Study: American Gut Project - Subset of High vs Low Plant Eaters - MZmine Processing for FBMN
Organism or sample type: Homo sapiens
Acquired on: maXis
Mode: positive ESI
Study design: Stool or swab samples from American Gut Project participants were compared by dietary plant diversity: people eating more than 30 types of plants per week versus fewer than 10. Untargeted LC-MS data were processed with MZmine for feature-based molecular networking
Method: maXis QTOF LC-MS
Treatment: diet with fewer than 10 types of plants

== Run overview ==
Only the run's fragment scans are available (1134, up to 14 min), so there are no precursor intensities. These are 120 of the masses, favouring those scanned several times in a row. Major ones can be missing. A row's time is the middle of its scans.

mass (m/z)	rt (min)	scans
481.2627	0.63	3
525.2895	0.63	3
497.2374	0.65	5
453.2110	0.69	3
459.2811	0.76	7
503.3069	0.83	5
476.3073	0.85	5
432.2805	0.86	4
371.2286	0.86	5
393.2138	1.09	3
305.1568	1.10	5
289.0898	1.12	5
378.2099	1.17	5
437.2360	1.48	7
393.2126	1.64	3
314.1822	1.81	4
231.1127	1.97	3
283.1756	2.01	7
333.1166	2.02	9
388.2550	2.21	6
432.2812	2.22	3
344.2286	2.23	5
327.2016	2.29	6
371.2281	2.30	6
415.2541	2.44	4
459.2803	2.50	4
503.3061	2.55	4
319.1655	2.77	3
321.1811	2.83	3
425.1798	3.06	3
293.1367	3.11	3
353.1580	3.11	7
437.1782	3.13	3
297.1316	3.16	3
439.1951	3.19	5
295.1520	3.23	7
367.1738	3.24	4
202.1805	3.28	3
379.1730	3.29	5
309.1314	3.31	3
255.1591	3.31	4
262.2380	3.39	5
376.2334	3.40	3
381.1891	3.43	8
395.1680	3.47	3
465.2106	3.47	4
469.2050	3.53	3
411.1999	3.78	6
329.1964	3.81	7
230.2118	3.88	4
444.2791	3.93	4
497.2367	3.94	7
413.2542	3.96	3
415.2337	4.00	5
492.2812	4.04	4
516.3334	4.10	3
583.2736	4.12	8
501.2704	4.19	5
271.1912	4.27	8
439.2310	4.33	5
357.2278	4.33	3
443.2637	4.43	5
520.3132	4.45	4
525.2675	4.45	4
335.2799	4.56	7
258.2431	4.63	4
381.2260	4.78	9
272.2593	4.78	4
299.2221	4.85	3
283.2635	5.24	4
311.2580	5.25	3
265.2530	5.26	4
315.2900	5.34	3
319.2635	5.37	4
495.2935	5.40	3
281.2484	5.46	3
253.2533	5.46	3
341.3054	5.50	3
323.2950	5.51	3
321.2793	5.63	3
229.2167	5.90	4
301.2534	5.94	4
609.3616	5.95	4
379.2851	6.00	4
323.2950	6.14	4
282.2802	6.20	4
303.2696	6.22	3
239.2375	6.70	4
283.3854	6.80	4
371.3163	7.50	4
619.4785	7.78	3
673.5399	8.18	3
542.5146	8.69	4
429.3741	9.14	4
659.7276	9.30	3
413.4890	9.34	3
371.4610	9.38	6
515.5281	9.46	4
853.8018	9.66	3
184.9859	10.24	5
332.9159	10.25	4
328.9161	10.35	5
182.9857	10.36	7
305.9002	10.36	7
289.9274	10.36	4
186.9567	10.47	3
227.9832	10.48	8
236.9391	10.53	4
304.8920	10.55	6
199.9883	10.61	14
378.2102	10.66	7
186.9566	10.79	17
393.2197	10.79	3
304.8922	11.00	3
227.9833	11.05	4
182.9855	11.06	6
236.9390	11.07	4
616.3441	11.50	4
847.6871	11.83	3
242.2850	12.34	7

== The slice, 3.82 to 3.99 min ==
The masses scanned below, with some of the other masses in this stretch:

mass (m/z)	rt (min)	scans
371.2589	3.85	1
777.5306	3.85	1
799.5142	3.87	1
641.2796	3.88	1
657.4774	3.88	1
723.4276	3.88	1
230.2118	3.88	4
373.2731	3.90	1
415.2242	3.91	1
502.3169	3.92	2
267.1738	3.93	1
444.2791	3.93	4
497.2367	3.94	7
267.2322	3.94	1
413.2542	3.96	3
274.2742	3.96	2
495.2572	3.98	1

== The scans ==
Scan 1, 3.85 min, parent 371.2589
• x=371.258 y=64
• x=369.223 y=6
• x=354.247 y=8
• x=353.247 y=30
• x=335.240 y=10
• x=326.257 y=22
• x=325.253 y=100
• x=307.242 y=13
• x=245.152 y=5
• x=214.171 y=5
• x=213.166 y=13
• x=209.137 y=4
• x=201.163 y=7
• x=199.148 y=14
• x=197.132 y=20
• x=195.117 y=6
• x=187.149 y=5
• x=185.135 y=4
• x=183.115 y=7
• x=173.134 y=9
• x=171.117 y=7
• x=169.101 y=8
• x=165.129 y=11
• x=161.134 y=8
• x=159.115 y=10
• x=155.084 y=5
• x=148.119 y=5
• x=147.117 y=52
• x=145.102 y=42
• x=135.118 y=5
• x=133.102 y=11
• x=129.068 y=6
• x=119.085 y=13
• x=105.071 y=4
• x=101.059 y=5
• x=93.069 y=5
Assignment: Ion formula C24H35O3+; adduct and structure open. (p = 1.00). Likely class: Steroids and steroid derivatives.
Chance of each structure for C24H34O3 [M+H]+: CC(CCC(=O)O)C1CCC2C3C=CC4C=CCCC4(C)C3CC(=O)C12C (in silico) 10% | 3-Oxo-5beta-chola-8(14),11-dien-24-oic Acid, CC(CCC(=O)O)C1CCC2=C3CCC4CC(=O)CCC4(C)C3C=CC21C 4% | something else 86%
Peak assignments: 93.069 C7H9+ | 101.059 C5H9O2+ | 119.085 C9H11+ | 133.102 C10H13+ | 145.102 C11H13+ | 147.117 C11H15+ | 155.084 C12H11+ | 169.101 C13H13+ | 171.117 C13H15+ | 187.149 C14H19+ loss of C10H16O3 | 195.117 C15H15+ loss of C9H20O3 | 197.132 C15H17+ loss of C9H18O3 | 199.148 C15H19+ loss of C9H16O3 | 201.163 C15H21+ loss of C9H14O3 | 307.242 C23H31+ loss of CH2O2 + H2O | 325.253 C23H33O+ loss of CH2O2 | 353.247 C24H33O2+ loss of H2O | 371.258 precursor

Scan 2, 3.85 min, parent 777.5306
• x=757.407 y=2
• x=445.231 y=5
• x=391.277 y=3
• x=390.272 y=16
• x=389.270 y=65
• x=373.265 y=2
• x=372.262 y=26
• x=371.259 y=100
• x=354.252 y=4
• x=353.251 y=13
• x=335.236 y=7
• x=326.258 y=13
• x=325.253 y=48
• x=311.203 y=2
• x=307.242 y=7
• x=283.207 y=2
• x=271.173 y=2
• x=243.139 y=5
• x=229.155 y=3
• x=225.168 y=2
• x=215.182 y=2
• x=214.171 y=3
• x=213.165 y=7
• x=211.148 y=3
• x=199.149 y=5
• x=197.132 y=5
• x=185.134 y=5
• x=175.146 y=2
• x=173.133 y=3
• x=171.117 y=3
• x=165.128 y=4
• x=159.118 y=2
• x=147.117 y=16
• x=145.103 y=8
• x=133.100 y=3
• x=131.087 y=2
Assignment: Ion formula C48H73O8+; adduct and structure open. (p = 1.00). Likely class: Steroids and steroid derivatives.
Peak assignments: 147.117 C11H15+ | 197.132 C15H17+ | 199.149 C15H19+ | 213.165 C16H21+ | 243.139 C16H19O2+ | 307.242 C23H31+ | 325.253 C23H33O+ | 335.236 C24H31O+ | 353.251 C17H37O7+ | 371.259 C24H35O3+ | 389.270 C24H37O4+

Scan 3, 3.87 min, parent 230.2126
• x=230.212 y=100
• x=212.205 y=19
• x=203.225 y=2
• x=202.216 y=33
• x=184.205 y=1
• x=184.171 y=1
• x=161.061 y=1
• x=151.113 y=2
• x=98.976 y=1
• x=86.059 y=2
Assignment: Likely formula C13H27NO2 ([M+H]+, ion C13H28NO2+). This scan alone may not settle the call. (p = 0.86).
Peak assignments: 86.059 C4H8NO+ loss of C9H20O | 184.205 C12H26N+ loss of CH2O2 | 202.216 C12H28NO+ loss of CO | 230.212 precursor

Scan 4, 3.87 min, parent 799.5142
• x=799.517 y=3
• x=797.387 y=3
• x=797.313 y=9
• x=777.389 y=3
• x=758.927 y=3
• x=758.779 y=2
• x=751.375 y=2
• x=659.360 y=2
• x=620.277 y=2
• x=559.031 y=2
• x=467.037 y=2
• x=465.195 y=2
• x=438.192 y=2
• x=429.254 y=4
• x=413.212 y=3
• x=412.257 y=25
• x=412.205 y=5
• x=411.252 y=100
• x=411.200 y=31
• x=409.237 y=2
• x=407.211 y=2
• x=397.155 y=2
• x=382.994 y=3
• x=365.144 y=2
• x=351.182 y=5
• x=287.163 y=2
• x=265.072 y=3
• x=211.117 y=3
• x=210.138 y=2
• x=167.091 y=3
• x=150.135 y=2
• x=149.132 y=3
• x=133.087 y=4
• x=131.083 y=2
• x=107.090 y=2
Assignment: Best ion formula, uncertain: C48H72NaO8+. (p = 0.83).
Peak assignments: 351.182 C19H27O6+ | 799.517 precursor

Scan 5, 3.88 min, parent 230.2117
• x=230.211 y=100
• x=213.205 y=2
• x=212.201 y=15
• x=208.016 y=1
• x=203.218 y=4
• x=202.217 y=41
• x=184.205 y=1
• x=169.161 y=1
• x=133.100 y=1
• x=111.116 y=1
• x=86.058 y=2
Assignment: Likely formula C13H27NO2 ([M+H]+, ion C13H28NO2+). (p = 0.97).
Peak assignments: 202.217 C12H28NO+ loss of CO | 212.201 C13H26NO+ loss of H2O | 230.211 precursor

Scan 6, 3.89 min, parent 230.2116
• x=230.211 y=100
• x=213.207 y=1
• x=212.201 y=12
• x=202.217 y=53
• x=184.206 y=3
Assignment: Likely formula C13H27NO2 ([M+H]+, ion C13H28NO2+). (p = 0.88).
Peak assignments: 184.206 C12H26N+ loss of CH2O2 | 202.217 C12H28NO+ loss of CO | 212.201 C13H26NO+ loss of H2O | 230.211 precursor

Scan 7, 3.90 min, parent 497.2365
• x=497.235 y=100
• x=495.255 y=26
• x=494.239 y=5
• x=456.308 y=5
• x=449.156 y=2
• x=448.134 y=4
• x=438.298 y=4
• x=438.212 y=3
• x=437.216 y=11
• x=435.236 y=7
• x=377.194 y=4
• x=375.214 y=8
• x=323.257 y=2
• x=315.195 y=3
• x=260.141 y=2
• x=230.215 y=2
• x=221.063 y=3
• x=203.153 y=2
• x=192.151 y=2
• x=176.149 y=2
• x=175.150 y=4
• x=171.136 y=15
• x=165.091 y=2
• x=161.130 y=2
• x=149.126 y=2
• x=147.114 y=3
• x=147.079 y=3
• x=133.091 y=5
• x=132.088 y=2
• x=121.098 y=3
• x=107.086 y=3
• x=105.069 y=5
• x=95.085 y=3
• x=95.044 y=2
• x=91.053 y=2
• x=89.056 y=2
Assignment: Mass differences fit C2H4O2 to 437.216. Low-mass fragments fit 105.069 C8H9+, 95.085 C7H11+.

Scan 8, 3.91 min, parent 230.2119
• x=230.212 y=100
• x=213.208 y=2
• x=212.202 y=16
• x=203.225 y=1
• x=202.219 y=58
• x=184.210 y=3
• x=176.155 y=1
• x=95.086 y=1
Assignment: Ion formula C13H28NO2+; adduct and structure open. This scan alone may not settle the call.

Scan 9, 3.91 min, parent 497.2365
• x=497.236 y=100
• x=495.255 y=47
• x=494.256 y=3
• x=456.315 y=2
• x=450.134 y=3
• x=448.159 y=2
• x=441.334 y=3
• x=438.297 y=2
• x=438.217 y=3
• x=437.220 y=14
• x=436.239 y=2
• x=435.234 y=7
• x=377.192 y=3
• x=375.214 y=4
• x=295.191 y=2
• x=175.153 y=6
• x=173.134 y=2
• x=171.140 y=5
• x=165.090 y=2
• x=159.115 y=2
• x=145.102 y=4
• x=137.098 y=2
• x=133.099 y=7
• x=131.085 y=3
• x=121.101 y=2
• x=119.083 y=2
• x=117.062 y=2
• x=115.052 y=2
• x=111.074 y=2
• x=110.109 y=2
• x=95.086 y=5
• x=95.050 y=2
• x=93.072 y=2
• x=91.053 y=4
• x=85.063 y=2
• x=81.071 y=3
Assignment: Low-mass fragments fit 145.102 C11H13+, 131.085 C10H11+.

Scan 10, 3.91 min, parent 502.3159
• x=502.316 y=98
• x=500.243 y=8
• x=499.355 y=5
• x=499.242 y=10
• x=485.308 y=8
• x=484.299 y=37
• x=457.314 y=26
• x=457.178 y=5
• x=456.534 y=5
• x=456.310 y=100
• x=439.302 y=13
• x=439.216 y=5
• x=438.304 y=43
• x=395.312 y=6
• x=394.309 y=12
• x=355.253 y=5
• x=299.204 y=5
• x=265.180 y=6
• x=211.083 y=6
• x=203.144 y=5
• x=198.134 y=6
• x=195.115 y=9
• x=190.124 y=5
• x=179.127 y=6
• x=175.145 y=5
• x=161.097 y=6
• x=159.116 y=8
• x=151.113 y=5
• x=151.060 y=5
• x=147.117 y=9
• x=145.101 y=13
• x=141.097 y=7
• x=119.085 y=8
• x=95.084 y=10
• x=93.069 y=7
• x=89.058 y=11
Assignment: Ion formula C29H44NO6+; adduct and structure open.

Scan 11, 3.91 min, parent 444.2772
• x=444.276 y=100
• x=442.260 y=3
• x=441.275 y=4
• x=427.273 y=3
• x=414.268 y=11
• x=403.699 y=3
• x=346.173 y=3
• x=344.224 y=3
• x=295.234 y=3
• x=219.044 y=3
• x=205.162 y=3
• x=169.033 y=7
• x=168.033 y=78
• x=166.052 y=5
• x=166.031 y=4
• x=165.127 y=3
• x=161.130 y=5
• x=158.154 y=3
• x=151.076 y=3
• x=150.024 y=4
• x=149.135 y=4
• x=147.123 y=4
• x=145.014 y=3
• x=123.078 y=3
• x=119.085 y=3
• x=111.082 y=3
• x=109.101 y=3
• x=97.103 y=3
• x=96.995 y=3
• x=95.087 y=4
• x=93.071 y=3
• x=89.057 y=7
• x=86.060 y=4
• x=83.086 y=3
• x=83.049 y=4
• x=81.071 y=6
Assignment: Likely formula C23H41NO5S ([M+H]+, ion C23H42NO5S+). (p = 0.73).
Peak assignments: 83.049 C5H7O+ | 86.060 C4H8NO+ | 109.101 C8H13+ | 119.085 C9H11+ | 168.033 C4H10NO4S+ | 344.224 C18H34NO3S+ loss of C5H8O2 | 414.268 C22H40NO4S+ loss of CH2O | 444.276 precursor

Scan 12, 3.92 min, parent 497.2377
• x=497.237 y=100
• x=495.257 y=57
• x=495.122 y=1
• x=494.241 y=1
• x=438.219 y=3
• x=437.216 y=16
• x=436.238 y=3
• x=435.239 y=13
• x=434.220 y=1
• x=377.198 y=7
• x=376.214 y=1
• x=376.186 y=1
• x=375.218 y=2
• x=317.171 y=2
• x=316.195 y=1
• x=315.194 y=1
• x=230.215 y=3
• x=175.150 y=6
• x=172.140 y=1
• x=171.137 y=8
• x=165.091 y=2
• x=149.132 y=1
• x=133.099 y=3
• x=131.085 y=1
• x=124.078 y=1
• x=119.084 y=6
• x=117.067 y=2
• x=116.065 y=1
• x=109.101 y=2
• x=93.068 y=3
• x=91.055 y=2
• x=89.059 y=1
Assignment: Best ion formula, uncertain: C23H38NaO10+.

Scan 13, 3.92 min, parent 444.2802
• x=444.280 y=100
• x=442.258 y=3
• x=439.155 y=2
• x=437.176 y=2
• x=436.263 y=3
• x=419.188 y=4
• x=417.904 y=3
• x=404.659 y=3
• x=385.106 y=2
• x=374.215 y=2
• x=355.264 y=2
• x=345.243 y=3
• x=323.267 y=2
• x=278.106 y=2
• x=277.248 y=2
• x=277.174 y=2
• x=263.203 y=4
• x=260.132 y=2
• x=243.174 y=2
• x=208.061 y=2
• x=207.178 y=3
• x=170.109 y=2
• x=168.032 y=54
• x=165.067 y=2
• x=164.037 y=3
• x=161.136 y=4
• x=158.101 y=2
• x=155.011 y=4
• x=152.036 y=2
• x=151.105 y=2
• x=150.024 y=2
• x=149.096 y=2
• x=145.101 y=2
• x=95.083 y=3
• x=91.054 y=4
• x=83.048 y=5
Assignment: Best ion formula, uncertain: C23H42NO5S+. This scan alone may not settle the call. (p = 0.89).
Peak assignments: 83.048 C5H7O+ | 91.054 C7H7+ | 149.096 C10H13O+ | 161.136 C9H21S+ | 164.037 C5H10NO3S+ | 168.032 C4H10NO4S+ | 208.061 C10H10NO4+ | 263.203 C14H31O2S+ loss of C9H11NO3 | 278.106 C11H20NO5S+ loss of C12H22 | 374.215 C22H32NO2S+ | 444.280 precursor

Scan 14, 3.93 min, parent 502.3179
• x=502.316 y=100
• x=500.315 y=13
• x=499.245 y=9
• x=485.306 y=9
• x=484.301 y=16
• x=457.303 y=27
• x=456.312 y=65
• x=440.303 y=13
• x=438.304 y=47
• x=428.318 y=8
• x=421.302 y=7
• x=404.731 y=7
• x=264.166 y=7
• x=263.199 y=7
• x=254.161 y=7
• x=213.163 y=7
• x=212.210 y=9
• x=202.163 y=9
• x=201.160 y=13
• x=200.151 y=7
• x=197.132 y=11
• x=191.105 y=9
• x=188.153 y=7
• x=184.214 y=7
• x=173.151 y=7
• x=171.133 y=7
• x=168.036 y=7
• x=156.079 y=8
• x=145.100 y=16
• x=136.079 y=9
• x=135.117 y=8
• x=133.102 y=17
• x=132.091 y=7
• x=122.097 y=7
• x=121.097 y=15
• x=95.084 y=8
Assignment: Ion formula C29H44NO6+; adduct and structure open. This scan alone may not settle the call.

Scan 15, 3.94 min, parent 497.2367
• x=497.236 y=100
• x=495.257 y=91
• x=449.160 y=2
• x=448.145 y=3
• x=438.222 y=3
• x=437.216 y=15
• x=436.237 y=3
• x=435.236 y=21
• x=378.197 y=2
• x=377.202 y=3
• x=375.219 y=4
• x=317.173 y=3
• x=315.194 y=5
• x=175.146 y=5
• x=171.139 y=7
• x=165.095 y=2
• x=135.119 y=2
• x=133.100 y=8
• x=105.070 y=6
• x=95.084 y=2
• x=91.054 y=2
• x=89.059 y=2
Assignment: Best ion formula, uncertain: C23H38NaO10+. This ion alone may not settle the call.

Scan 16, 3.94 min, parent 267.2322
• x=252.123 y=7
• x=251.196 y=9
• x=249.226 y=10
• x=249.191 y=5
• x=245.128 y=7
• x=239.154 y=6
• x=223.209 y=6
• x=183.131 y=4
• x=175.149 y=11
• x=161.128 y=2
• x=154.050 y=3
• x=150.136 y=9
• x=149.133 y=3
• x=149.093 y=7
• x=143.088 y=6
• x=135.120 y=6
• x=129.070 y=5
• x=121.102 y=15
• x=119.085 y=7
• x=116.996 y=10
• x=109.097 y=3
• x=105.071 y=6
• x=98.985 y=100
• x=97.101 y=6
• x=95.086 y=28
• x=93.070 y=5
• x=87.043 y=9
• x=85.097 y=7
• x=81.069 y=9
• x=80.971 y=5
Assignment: Ion formula C17H31O2+; adduct and structure open. This scan alone may not settle the call. Much of the strong signal is not assigned to this ion.

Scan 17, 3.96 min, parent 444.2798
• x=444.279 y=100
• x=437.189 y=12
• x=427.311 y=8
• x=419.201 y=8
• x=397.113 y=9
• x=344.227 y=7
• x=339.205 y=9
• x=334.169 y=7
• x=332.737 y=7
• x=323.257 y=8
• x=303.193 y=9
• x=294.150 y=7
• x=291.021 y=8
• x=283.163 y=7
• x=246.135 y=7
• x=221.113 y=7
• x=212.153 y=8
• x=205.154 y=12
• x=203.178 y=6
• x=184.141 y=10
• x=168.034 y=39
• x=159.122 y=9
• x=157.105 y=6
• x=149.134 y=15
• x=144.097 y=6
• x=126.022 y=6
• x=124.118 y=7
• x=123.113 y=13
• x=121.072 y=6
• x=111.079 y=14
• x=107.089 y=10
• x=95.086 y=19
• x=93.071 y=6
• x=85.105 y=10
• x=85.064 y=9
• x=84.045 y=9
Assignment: Best ion formula, uncertain: C23H42NO5S+. This scan alone may not settle the call.

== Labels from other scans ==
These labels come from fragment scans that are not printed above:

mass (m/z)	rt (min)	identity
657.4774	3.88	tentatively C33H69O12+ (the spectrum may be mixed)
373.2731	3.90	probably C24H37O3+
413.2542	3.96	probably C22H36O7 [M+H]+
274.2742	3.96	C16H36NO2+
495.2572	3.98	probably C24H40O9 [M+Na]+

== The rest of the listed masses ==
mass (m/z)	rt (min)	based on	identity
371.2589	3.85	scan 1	C24H35O3+
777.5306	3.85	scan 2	C48H73O8+
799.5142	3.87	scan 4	tentatively C48H72NaO8+
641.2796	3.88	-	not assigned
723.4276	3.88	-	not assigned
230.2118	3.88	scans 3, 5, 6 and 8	probably C13H27NO2 [M+H]+
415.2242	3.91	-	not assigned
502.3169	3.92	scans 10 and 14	probably C29H44NO6+
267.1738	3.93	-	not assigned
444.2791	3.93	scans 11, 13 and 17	probably C23H41NO5S [M+H]+
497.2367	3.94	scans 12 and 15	tentatively C23H38NaO10+
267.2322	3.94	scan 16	probably C17H31O2+ (the spectrum may be mixed)